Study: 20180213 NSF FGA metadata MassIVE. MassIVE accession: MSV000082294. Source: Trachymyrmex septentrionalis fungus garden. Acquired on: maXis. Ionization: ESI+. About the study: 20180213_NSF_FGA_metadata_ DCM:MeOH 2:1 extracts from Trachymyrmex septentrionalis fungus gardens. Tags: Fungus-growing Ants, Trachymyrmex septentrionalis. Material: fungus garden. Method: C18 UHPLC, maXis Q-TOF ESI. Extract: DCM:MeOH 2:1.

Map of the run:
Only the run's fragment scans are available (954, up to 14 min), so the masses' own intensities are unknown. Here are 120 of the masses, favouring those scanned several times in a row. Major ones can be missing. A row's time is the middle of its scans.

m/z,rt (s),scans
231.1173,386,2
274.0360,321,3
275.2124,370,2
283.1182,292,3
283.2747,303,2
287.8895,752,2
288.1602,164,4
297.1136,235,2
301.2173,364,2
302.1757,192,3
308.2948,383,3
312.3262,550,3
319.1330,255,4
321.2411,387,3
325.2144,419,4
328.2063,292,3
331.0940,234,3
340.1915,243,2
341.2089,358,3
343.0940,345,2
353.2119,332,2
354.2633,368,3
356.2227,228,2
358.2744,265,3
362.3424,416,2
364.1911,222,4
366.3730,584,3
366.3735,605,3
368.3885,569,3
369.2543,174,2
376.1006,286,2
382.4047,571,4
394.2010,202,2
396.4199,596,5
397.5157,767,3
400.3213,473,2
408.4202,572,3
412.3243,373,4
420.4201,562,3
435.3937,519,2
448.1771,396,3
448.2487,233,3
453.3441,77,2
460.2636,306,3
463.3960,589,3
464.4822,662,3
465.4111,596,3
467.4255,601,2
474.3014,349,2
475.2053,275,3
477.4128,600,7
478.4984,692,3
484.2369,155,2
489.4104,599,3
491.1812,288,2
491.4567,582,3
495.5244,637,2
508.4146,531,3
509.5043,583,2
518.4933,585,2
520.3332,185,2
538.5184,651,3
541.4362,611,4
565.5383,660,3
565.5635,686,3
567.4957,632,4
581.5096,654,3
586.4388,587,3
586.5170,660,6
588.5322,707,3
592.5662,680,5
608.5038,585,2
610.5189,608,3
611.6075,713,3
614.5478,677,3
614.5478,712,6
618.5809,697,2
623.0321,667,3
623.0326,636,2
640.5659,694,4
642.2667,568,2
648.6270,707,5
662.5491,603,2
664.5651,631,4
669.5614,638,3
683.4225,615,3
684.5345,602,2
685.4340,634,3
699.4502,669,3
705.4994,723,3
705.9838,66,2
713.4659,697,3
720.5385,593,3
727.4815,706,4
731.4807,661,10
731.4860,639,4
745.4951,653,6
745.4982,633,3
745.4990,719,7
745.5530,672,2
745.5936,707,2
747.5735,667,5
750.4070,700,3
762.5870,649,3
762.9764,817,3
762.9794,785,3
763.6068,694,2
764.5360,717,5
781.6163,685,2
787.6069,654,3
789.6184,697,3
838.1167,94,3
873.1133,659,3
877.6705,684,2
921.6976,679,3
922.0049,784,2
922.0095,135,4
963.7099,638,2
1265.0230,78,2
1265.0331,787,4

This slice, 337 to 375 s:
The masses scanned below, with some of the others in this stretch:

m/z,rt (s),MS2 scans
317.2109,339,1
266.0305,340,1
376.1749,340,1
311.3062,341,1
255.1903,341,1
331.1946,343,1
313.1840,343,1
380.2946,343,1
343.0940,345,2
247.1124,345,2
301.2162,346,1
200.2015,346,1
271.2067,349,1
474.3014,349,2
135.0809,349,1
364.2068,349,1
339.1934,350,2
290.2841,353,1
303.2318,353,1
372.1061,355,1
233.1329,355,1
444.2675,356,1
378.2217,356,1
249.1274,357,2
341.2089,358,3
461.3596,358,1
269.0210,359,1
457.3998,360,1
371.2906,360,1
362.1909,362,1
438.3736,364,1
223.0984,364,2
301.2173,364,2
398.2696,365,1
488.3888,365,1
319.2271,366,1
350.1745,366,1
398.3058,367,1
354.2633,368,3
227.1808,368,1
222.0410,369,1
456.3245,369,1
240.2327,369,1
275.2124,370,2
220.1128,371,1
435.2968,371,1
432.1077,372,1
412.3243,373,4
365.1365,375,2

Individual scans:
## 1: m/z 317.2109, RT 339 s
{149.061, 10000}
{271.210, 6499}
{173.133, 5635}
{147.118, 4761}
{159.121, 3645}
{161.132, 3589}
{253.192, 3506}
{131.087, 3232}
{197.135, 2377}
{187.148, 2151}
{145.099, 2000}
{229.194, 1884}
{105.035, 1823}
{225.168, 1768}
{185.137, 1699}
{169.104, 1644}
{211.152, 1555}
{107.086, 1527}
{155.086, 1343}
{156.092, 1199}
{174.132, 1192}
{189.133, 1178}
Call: Ion C20H29O3+, likely [M+H]+ of C20H28O3; structure open.

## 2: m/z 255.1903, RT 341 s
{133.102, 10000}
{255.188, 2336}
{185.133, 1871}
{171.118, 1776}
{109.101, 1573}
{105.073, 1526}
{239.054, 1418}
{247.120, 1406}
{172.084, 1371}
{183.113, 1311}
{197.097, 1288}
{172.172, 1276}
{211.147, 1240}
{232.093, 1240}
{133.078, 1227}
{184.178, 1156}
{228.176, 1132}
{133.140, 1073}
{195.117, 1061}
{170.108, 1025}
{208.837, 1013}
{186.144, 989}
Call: Low-mass fragments fit 109.101 C8H13+.

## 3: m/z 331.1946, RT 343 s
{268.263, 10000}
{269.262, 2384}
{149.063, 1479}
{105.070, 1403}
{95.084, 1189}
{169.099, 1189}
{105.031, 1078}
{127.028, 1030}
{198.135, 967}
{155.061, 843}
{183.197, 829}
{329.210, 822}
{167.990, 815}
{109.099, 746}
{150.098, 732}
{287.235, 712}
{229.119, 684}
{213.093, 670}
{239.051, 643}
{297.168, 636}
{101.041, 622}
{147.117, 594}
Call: Low-mass fragments fit 147.117 C11H15+, 105.070 C8H9+.

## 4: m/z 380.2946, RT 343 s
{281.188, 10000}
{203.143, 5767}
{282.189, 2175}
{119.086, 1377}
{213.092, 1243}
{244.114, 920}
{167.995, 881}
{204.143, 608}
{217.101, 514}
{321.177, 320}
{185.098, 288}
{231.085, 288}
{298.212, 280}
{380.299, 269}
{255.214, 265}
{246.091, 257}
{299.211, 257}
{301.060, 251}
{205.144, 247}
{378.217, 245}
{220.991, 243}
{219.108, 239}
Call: Tentative formulas, best first: C26H38NO+, score 0.58. If right, neutral C26H37NO, [M+H]+. Under C26H38NO+: fragments: 281.188 C20H25O+, 203.143 C14H19O+, 119.086 C9H11+.

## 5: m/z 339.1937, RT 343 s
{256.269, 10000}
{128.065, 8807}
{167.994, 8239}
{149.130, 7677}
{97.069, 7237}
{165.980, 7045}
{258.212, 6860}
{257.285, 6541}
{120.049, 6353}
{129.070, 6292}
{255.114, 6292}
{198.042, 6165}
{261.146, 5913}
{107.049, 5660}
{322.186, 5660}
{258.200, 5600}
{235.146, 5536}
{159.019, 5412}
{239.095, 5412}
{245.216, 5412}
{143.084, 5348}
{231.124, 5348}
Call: The ion is C20H28NaO3+. This ion alone may not settle the call.

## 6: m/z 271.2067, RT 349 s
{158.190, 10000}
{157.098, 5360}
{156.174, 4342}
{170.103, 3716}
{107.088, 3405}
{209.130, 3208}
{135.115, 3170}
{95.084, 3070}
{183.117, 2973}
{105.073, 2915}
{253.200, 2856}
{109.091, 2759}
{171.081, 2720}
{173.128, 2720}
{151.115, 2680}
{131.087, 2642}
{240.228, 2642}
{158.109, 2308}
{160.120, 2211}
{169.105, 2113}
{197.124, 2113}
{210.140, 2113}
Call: No annotation.

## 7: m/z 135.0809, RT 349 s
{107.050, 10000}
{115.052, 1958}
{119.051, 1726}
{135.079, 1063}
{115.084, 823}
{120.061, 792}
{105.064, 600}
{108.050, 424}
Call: The ion is C9H11O+. A better scan would help confirm this.

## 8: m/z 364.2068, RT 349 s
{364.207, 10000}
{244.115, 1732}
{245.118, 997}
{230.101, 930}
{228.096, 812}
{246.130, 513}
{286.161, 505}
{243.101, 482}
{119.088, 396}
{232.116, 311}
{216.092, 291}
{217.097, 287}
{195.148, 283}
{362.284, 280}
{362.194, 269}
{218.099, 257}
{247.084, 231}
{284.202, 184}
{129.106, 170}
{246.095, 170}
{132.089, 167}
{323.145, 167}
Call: Ion formula probably C27H26N+. A better scan would help confirm this.

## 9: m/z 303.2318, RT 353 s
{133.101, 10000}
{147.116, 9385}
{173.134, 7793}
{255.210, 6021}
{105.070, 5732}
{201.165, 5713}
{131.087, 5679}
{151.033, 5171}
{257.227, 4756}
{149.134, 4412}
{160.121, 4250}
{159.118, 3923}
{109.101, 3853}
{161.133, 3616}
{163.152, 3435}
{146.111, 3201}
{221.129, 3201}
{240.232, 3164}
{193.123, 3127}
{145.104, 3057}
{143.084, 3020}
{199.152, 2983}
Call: The ion is C20H31O2+.

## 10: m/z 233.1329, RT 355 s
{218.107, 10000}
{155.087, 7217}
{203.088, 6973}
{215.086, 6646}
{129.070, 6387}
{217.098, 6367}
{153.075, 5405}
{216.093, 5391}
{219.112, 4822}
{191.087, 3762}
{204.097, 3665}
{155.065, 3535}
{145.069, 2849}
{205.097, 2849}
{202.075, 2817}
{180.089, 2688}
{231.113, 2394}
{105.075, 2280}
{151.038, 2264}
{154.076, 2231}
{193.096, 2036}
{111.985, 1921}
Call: Ion formula probably C18H17+. This spectrum alone may not be enough to confirm it. Much of the strong signal is not assigned to this ion.

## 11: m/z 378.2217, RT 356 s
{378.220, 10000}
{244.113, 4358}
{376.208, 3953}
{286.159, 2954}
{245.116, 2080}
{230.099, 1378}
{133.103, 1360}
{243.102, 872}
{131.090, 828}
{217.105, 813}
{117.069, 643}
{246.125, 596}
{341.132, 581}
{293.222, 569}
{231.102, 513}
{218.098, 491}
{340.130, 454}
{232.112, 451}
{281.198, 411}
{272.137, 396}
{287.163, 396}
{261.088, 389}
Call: Ion formula probably C28H28N+.

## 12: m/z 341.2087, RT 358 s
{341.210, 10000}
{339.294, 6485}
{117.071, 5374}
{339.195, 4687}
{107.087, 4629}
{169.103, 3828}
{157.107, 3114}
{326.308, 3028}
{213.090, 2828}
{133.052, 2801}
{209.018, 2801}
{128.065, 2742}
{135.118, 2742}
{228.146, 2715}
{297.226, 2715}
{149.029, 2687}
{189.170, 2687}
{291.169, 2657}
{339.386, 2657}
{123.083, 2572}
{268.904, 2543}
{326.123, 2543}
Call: The ion is C20H30NaO3+. This ion alone may not settle the call. Much of the strong signal is not assigned to this ion.

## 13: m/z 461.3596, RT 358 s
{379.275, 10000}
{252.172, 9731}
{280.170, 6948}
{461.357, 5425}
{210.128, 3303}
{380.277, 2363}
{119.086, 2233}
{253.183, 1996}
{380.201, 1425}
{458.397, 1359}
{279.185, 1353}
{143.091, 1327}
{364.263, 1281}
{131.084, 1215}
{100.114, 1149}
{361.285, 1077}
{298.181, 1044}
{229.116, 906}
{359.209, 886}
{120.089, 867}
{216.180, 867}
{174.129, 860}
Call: Low-mass fragments fit 119.086 C9H11+.

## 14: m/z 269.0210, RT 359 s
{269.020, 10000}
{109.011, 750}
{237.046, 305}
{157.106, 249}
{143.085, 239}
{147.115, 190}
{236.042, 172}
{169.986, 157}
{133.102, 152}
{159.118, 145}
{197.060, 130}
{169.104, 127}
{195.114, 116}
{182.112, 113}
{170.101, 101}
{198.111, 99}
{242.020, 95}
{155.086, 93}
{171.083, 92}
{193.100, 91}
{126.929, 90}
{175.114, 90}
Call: Not annotated.

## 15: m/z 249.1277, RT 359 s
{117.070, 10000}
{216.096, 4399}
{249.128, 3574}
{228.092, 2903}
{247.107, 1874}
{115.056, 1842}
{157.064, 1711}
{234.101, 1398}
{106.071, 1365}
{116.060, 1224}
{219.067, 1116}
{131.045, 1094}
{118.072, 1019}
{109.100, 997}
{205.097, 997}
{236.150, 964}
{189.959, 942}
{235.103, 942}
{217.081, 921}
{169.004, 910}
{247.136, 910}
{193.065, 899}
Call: Ion formula probably C18H17O+.

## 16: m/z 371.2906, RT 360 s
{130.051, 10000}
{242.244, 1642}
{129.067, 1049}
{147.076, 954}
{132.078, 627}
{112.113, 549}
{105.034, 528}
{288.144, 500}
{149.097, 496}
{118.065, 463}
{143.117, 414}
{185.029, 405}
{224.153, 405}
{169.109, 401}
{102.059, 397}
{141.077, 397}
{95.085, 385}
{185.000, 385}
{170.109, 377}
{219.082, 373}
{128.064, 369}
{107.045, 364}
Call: Ion formula probably C20H39N2O4+. Confidence 0.90.
Peak assignments: 105.034 = C7H5O+; 118.065 = C8H8N+; 129.067 = C5H9N2O2+; 143.117 = C7H15N2O+; 147.076 = C5H11N2O3+; 149.097 = C10H13O+

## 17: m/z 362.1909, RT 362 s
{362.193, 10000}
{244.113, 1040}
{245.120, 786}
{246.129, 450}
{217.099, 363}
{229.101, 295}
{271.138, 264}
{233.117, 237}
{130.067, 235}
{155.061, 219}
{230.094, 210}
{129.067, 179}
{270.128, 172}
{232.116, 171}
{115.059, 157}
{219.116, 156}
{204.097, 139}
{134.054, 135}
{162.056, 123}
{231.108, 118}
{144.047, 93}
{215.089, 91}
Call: No annotation.

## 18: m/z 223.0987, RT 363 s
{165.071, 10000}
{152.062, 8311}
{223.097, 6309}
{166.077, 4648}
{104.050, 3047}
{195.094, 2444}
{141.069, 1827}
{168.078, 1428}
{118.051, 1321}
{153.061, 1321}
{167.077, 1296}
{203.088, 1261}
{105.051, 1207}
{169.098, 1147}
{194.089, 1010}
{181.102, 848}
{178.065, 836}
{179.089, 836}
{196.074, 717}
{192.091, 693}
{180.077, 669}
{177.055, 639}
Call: Tentative formulas, best first: C13H11N4+, score 0.11. Low-mass fragments fit 104.050 C7H6N+.

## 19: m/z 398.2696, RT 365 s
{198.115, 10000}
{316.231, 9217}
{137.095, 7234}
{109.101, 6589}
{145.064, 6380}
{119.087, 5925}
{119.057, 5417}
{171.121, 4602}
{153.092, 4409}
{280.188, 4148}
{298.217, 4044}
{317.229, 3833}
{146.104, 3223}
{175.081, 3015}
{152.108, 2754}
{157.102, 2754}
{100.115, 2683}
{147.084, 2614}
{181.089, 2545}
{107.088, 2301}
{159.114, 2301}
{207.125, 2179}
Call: Low-mass fragments fit 152.108 C9H14NO+, 109.101 C8H13+.

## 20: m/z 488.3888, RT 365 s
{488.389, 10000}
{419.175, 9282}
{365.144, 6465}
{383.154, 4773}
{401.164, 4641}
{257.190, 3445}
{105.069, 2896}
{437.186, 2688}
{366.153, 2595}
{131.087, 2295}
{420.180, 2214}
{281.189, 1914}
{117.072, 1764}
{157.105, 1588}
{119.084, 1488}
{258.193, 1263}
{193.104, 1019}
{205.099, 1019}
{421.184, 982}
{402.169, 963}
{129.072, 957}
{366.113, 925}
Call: Low-mass fragments fit 105.069 C8H9+.

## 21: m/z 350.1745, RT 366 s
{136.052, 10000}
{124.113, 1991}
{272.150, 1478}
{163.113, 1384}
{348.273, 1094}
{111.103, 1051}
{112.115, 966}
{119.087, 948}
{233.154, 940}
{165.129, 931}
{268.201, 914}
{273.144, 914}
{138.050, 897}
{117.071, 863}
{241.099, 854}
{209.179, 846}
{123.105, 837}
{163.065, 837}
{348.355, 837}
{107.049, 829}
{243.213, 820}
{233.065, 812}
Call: Ion formula probably C22H24NO3+. Confidence 0.55.
Peak assignments: 107.049 = C7H7O+; 117.071 = C9H9+; 124.113 = C8H14N+; 241.099 = C19H13+

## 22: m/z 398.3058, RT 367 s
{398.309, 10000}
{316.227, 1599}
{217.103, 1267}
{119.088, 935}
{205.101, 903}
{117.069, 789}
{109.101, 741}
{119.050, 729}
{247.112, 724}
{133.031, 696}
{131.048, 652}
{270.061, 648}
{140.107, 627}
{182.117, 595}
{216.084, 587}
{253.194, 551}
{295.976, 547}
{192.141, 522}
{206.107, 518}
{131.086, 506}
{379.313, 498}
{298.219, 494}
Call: Low-mass fragments fit 131.086 C10H11+.

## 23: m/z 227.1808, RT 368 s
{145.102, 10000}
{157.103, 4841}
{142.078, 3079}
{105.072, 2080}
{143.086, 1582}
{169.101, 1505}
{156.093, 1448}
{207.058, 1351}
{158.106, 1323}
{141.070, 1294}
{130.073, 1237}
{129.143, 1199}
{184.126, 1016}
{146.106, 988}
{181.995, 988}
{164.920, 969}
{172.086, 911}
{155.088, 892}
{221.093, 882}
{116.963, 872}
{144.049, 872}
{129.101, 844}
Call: Low-mass fragments fit 169.101 C13H13+, 145.102 C11H13+, 143.086 C11H11+, 141.070 C11H9+.

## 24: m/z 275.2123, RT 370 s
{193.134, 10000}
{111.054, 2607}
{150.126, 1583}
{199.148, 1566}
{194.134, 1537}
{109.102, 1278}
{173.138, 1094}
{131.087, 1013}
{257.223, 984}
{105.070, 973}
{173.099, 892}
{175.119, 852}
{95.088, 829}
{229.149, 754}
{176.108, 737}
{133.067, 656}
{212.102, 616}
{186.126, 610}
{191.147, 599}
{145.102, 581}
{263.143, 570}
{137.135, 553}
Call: Tentative formulas, best first: C17H27N2O+, score 0.21. Low-mass fragments fit 145.102 C11H13+, 109.102 C8H13+, 105.070 C8H9+.

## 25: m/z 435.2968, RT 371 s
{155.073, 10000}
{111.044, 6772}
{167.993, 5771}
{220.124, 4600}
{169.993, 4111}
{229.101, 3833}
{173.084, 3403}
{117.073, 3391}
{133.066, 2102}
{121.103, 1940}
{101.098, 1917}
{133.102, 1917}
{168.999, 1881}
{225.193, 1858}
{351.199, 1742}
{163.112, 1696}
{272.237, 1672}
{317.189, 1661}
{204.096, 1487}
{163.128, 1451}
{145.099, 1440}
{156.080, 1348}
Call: Low-mass fragments fit 163.112 C11H15O+, 133.102 C10H13+.

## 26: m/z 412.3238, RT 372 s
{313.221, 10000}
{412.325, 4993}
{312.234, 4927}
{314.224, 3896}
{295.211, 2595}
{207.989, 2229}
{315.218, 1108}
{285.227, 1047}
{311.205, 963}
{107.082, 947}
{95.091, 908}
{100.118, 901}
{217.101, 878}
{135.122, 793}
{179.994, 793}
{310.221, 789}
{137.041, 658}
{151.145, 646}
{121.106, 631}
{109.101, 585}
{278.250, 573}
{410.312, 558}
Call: Tentative formulas, best first: C24H46NO2S+, score 0.49. Low-mass fragments fit 109.101 C8H13+.

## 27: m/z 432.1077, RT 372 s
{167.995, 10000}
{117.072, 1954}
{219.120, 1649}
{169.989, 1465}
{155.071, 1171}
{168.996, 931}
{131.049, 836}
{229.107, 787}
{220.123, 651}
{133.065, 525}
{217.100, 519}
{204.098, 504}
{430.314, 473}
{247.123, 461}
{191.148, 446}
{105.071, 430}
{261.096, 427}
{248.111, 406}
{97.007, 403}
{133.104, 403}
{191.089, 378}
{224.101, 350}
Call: Tentative formulas, best first: C16H22N3O9S+, score 0.23; C19H23NNaO7S+, score 0.12.

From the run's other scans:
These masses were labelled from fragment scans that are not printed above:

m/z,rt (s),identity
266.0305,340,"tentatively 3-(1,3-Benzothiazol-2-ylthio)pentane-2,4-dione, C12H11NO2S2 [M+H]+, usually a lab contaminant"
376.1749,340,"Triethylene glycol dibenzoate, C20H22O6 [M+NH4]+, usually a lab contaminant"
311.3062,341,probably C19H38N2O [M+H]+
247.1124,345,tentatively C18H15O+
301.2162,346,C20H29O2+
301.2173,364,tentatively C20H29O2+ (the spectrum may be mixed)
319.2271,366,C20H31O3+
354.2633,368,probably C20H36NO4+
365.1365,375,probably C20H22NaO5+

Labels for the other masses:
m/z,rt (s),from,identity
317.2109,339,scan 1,probably C20H28O3 [M+H]+
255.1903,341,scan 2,unassigned
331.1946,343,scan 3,unassigned
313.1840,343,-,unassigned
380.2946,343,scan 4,unassigned
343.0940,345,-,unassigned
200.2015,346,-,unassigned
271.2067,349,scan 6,unassigned
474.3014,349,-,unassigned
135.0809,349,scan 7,probably C9H11O+
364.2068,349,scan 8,tentatively C27H26N+
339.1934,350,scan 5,probably C20H28NaO3+
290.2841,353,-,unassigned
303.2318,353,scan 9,probably C20H31O2+
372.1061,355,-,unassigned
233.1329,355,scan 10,tentatively C18H17+ (the spectrum may be mixed)
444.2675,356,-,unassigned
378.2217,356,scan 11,tentatively C28H28N+
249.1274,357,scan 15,tentatively C18H17O+
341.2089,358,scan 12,probably C20H30NaO3+ (the spectrum may be mixed)
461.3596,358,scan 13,unassigned
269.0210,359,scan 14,unassigned
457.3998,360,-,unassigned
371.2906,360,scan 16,tentatively C20H39N2O4+
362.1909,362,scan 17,unassigned
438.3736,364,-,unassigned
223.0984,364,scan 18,unassigned
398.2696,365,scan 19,unassigned
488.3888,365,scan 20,unassigned
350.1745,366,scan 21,tentatively C22H24NO3+
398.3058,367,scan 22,unassigned
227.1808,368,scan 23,unassigned
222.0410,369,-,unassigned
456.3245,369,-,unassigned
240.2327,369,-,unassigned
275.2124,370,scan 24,unassigned
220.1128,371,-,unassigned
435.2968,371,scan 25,unassigned
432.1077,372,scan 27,unassigned
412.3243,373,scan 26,unassigned